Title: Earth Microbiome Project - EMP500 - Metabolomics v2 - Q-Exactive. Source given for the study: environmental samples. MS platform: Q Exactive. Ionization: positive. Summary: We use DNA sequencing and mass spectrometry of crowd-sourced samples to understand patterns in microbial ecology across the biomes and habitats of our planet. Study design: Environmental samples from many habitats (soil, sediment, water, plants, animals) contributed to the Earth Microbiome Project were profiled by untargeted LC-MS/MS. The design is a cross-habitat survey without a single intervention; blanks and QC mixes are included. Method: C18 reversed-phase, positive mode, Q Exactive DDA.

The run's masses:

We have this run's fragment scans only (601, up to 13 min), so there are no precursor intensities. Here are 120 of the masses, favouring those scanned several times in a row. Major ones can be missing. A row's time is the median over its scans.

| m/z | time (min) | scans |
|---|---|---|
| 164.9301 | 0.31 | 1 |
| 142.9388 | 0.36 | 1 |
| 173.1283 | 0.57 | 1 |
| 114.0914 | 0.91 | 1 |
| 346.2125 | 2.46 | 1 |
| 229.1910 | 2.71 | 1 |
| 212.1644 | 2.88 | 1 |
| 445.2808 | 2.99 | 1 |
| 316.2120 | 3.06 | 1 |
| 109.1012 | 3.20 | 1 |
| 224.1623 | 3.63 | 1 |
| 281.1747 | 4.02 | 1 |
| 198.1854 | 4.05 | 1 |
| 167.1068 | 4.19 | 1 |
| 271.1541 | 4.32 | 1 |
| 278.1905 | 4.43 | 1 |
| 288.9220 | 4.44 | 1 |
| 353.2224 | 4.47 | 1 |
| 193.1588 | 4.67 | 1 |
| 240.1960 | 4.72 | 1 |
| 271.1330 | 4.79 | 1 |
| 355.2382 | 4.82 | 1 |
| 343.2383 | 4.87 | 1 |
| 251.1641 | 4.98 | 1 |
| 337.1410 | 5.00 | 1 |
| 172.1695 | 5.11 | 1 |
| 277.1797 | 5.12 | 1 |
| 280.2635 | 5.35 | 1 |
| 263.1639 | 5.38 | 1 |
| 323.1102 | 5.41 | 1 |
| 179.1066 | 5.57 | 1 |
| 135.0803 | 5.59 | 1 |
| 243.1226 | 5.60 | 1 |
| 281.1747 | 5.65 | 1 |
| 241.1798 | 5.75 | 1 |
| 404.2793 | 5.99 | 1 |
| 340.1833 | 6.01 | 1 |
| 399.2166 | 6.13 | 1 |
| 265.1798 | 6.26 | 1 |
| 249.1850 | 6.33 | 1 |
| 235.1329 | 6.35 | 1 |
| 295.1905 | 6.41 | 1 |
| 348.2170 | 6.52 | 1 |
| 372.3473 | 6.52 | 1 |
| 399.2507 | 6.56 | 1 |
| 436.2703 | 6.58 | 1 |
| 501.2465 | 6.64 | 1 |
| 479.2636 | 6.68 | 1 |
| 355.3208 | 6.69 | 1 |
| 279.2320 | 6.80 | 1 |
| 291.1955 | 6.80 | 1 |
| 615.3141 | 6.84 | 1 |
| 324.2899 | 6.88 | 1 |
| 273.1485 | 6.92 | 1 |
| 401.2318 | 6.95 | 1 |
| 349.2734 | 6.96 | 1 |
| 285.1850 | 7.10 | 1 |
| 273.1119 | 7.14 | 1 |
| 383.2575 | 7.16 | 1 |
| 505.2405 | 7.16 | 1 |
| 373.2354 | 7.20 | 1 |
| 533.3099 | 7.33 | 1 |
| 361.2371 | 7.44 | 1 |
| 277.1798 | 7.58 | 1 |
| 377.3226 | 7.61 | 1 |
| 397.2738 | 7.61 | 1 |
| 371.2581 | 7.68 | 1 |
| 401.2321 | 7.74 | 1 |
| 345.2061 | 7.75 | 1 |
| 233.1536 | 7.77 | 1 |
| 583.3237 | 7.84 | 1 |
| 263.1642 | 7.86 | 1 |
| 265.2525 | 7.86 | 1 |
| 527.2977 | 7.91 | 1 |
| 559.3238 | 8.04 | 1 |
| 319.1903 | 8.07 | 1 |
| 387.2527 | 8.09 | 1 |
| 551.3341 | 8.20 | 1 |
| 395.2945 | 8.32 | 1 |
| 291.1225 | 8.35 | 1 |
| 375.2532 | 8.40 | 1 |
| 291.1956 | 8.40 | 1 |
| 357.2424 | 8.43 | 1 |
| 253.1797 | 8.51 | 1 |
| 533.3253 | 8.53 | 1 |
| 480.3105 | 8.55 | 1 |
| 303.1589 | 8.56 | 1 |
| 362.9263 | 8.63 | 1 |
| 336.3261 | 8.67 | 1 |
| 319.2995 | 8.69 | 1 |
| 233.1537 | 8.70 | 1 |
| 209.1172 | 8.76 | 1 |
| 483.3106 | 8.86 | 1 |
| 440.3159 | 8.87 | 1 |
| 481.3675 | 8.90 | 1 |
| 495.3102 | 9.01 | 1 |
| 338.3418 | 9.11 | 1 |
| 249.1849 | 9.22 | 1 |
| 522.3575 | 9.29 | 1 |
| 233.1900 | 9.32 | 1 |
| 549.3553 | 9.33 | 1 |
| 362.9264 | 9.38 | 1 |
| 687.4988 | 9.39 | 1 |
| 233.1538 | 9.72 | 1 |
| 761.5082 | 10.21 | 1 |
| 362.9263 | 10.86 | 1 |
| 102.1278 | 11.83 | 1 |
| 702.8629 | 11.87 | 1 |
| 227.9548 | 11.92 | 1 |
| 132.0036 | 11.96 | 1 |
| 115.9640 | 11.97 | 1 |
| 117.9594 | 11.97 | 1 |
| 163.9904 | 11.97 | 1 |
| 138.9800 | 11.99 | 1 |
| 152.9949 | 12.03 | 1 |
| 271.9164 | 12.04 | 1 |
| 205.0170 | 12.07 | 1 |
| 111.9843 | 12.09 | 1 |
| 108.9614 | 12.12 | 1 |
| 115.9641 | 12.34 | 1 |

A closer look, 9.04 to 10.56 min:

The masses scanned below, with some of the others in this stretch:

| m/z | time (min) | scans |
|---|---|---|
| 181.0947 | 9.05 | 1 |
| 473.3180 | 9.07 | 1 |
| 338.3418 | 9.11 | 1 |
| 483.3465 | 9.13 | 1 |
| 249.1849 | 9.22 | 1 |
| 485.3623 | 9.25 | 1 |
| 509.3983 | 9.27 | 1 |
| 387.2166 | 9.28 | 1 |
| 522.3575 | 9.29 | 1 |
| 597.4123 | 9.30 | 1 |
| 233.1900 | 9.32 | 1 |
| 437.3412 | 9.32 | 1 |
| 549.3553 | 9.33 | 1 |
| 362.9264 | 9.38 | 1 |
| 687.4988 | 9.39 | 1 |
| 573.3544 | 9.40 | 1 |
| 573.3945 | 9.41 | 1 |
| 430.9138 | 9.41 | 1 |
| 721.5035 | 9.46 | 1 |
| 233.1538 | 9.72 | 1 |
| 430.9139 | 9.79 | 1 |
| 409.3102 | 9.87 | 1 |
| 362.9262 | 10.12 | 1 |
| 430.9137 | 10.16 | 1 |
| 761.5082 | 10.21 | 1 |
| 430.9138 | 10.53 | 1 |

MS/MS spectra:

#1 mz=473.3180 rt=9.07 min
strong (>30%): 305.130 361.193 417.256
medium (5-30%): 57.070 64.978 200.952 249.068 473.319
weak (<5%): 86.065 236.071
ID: C29H46O3P+; most likely C29H45O3P as [M+H]+. No structure assigned. Likely class: Benzene and substituted derivatives.
Ranked candidates for C29H45O3P [M+H]+: CC(C)(C)c1ccc(OP(C)(=O)Oc2ccc(C(C)(C)C)cc2C(C)(C)C)c(C(C)(C)C)c1 (25%); bis(2,4-ditert-butylphenyl) methyl phosphite, COP(Oc1ccc(C(C)(C)C)cc1C(C)(C)C)Oc1ccc(C(C)(C)C)cc1C(C)(C)C (14%); Cc1cc(C(C)(C)C)c(OP(O)Oc2ccc(C(C)(C)C)cc2C(C)(C)C)c(C(C)(C)C)c1 (11%); not listed (50%)
Peak assignments: 57.070: C4H9+; 249.068: C13H14O3P+; 305.130: C17H22O3P+; 361.193: C21H30O3P+; 417.256: C25H38O3P+ (C4H8 lost); 473.319: precursor

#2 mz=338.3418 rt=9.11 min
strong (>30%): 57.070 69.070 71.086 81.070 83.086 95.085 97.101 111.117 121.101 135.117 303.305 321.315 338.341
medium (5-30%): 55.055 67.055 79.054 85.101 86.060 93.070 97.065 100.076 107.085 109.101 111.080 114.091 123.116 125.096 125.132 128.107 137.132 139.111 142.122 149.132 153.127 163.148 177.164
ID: C22H44NO+; most likely C22H43NO as [M+H]+. No structure assigned. Likely class: Fatty Acyls.
Peak assignments: 55.055: C4H7+; 57.070: C4H9+; 67.055: C5H7+; 69.070: C5H9+; 71.086: C5H11+; 79.054: C6H7+; 81.070: C6H9+; 83.086: C6H11+; 85.101: C6H13+; 86.060: C4H8NO+; 93.070: C7H9+; 95.085: C7H11+; 97.065: C6H9O+; 97.101: C7H13+; 100.076: C5H10NO+; 107.085: C8H11+; 109.101: C8H13+; 111.080: C7H11O+; 111.117: C8H15+; 114.091: C6H12NO+; 121.101: C9H13+; 123.116: C9H15+; 125.096: C8H13O+; 125.132: C9H17+; 128.107: C7H14NO+; 135.117: C10H15+; 137.132: C10H17+; 139.111: C9H15O+; 142.122: C8H16NO+; 149.132: C11H17+; 153.127: C10H17O+; 163.148: C12H19+; 177.164: C13H21+; 303.305: C22H39+ (H2O + NH3 lost); 321.315: C22H41O+ (NH3 lost); 338.341: precursor

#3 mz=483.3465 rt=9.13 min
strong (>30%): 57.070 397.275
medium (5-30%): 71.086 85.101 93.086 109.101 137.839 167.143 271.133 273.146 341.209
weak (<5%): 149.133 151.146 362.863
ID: Composition C31H47O4+; not identified further.
Peak assignments: 57.070: C4H9+; 71.086: C5H11+; 85.101: C6H13+; 109.101: C8H13+; 149.133: C11H17+; 167.143: C11H19O+; 271.133: C17H19O3+; 397.275: C26H37O3+ (C5H10O lost)

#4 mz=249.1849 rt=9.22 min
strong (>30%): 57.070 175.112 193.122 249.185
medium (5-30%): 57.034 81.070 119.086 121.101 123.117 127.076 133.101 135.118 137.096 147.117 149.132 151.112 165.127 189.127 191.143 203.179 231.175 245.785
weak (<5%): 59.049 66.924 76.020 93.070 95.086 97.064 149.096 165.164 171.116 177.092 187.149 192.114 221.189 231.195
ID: Composition C16H25O2+; not identified further.
Peak assignments: 57.034: C3H5O+; 57.070: C4H9+; 59.049: C3H7O+; 81.070: C6H9+; 93.070: C7H9+; 95.086: C7H11+; 97.064: C6H9O+; 119.086: C9H11+; 121.101: C9H13+; 123.117: C9H15+; 127.076: C7H11O2+; 133.101: C10H13+; 135.118: C10H15+; 137.096: C9H13O+; 147.117: C11H15+; 149.096: C10H13O+; 149.132: C11H17+; 151.112: C10H15O+ (C6H10O lost); 165.127: C11H17O+ (C5H8O lost); 165.164: C12H21+ (C4H4O2 lost); 175.112: C12H15O+ (C4H10O lost); 177.092: C11H13O2+ (C5H12 lost); 187.149: C14H19+ (C2H6O2 lost); 189.127: C13H17O+ (C3H8O lost); 191.143: C13H19O+ (C3H6O lost); 192.114: C12H16O2+•; 193.122: C12H17O2+ (C4H8 lost); 203.179: C15H23+ (CH2O2 lost); 221.189: C15H25O+ (CO lost); 231.175: C16H23O+ (H2O lost); 249.185: precursor

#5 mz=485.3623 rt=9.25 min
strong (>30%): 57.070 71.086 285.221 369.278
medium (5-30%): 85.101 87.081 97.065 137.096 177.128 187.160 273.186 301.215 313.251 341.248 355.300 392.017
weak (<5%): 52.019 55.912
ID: Composition C31H49O4+; not identified further.
Peak assignments: 57.070: C4H9+; 71.086: C5H11+; 85.101: C6H13+; 87.081: C5H11O+; 97.065: C6H9O+; 137.096: C9H13O+; 177.128: C12H17O+; 285.221: C20H29O+; 341.248: C23H33O2+; 355.300: C25H39O+; 369.278: C25H37O2+

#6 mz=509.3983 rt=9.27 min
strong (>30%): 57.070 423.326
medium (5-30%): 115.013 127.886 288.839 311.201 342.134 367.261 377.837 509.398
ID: Tentative formulas, best first: C34H53O3+, score 0.61. If right, neutral C34H52O3, [M+H]+. Under C34H53O3+: fragments: 423.326 C29H43O2+, 311.201 C21H27O2+, 57.070 C4H9+.

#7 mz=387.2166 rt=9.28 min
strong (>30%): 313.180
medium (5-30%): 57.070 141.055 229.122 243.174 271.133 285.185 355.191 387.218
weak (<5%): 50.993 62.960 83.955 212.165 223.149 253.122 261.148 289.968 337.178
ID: Composition C23H31O5+; not identified further.
Peak assignments: 57.070: C4H9+; 141.055: C7H9O3+; 223.149: C17H19+; 229.122: C15H17O2+; 243.174: C17H23O+; 253.122: C17H17O2+; 261.148: C16H21O3+; 271.133: C17H19O3+; 285.185: C19H25O2+; 313.180: C20H25O3+ (C3H6O2 lost); 355.191: C22H27O4+ (CH4O lost); 387.218: precursor

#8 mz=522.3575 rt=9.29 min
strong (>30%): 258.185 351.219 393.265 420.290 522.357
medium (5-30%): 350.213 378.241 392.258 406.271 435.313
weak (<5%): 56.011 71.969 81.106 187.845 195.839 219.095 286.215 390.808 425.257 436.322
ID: Tentative formulas, best first: C33H48NO4+, score 0.72. Under C33H48NO4+: assigned product ions: 436.322 C29H42NO2+, 420.290 C28H38NO2+, 392.258 C26H34NO2+, 350.213 C23H28NO2+, 258.185 C17H24NO+.

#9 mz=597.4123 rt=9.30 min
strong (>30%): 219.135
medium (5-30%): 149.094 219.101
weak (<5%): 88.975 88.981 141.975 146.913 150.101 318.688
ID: Best ion formula, uncertain: C35H58NaO6+.
Ranked candidates for C35H58O6 [M+Na]+: Stigmasterol glucoside, CCC(C=CC(C)C1CCC2C3CC=C4CC(OC5OC(CO)C(O)C(O)C5O)CCC4(C)C3CCC12C)C(C)C (26%); not listed (74%)
Peak assignments: 149.094: C8H14NaO+; 219.101: C13H15O3+; 219.135: C12H20NaO2+

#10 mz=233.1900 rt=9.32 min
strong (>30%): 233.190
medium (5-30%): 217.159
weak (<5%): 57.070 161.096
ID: C16H25O+; most likely C16H24O as [M+H]+. No structure assigned.
Ranked candidates for C16H24O [M+H]+: 1-(3,5-ditert-butylphenyl)ethanone, CC(=O)c1cc(C(C)(C)C)cc(C(C)(C)C)c1 (8%); 2,6-ditert-butyl-4-ethenylphenol, C=Cc1cc(C(C)(C)C)c(O)c(C(C)(C)C)c1 (8%); not listed (84%)
Peak assignments: 57.070: C4H9+; 161.096: C11H13O+ (C5H12 lost); 217.159: C15H21O+ (CH4 lost); 233.190: precursor

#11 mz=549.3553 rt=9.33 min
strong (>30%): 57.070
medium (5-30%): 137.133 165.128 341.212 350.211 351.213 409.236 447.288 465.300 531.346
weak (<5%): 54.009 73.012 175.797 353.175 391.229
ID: Low-mass fragments fit 165.128 C11H17O+, 137.133 C10H17+, 57.070 C4H9+.

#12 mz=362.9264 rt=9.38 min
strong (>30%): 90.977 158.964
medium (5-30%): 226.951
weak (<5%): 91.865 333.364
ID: Likely salt cluster ion.

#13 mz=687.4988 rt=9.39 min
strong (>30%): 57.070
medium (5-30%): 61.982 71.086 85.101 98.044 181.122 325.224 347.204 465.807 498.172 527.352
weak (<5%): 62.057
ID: Low-mass fragments fit 85.101 C6H13+, 71.086 C5H11+, 57.070 C4H9+. Tentative formulas, best first: C37H71N2O7S+, score 0.08.

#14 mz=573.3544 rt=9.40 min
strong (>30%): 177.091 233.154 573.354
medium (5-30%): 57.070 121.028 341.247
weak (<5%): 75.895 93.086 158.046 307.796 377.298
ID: Low-mass fragments fit 57.070 C4H9+.

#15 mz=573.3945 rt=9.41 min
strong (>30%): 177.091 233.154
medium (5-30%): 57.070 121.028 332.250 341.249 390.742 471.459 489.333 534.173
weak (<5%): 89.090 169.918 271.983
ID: Best ion formula, uncertain: C38H53O4+. This scan alone may not settle the call.
Peak assignments: 57.070: C4H9+; 121.028: C7H5O2+; 177.091: C11H13O2+; 233.154: C15H21O2+

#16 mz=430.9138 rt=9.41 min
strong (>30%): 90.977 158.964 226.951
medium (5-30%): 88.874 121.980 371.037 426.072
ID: Likely salt cluster ion.

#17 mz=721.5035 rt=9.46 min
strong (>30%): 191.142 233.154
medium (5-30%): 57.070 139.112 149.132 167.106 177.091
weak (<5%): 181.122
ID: Tentative formulas, best first: C45H69O7+, score 0.71; C38H74O10P+, score 0.17. If right, neutral C45H68O7, [M+H]+. Under C45H69O7+: fragments: 233.154 C15H21O2+, 191.142 C13H19O+, 181.122 C11H17O2+, 177.091 C11H13O2+, 167.106 C10H15O2+, 149.132 C11H17+, 139.112 C9H15O+, 57.070 C4H9+.

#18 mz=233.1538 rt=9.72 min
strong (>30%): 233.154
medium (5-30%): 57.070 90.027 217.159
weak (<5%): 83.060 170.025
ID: Composition C15H21O2+; not identified further.

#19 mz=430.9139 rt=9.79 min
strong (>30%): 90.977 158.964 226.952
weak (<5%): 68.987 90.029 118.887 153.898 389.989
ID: Likely salt cluster ion.

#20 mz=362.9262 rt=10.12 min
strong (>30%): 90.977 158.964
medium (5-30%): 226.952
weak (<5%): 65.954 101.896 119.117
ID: Likely salt cluster ion.

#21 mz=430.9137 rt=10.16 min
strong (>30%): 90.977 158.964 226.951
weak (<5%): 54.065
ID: Likely salt cluster ion.

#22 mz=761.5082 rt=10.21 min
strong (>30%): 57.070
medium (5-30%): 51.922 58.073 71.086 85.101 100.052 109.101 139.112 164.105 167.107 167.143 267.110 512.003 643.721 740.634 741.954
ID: Low-mass fragments fit 167.143 C11H19O+, 167.107 C10H15O2+, 139.112 C9H15O+, 109.101 C8H13+, 85.101 C6H13+, 71.086 C5H11+, 57.070 C4H9+.

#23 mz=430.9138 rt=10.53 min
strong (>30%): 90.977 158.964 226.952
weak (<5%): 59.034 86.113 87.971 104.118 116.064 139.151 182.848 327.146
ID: Likely salt cluster ion.

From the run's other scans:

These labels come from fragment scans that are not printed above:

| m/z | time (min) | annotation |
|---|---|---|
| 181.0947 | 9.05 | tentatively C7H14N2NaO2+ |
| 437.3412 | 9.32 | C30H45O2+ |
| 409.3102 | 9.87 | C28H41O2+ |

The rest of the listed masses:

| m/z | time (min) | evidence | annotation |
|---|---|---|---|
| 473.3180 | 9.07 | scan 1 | probably C29H45O3P [M+H]+ |
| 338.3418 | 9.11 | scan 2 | probably C22H43NO [M+H]+ |
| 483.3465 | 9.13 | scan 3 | C31H47O4+ |
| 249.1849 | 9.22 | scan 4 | C16H25O2+ |
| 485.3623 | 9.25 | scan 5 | C31H49O4+ |
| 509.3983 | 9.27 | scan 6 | unassigned |
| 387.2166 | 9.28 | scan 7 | C23H31O5+ |
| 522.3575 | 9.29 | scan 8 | unassigned |
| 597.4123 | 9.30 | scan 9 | tentatively C35H58NaO6+ |
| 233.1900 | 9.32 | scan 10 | probably C16H24O [M+H]+ |
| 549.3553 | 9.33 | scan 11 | unassigned |
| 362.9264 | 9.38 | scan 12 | probably a salt cluster ion |
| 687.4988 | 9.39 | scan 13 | unassigned |
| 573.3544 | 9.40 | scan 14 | unassigned |
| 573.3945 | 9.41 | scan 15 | tentatively C38H53O4+ |
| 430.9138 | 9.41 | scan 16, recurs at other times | probably a salt cluster ion (perhaps background, or a peak's tail) |
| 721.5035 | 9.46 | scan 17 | unassigned |
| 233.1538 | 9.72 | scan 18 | probably C15H21O2+ |
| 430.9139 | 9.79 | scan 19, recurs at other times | probably a salt cluster ion (perhaps background, or a peak's tail) |
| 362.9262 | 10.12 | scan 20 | probably a salt cluster ion |
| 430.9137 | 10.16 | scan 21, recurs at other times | probably a salt cluster ion (perhaps background, or a peak's tail) |
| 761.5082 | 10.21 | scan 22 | unassigned |
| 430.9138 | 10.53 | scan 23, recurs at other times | probably a salt cluster ion (perhaps background, or a peak's tail) |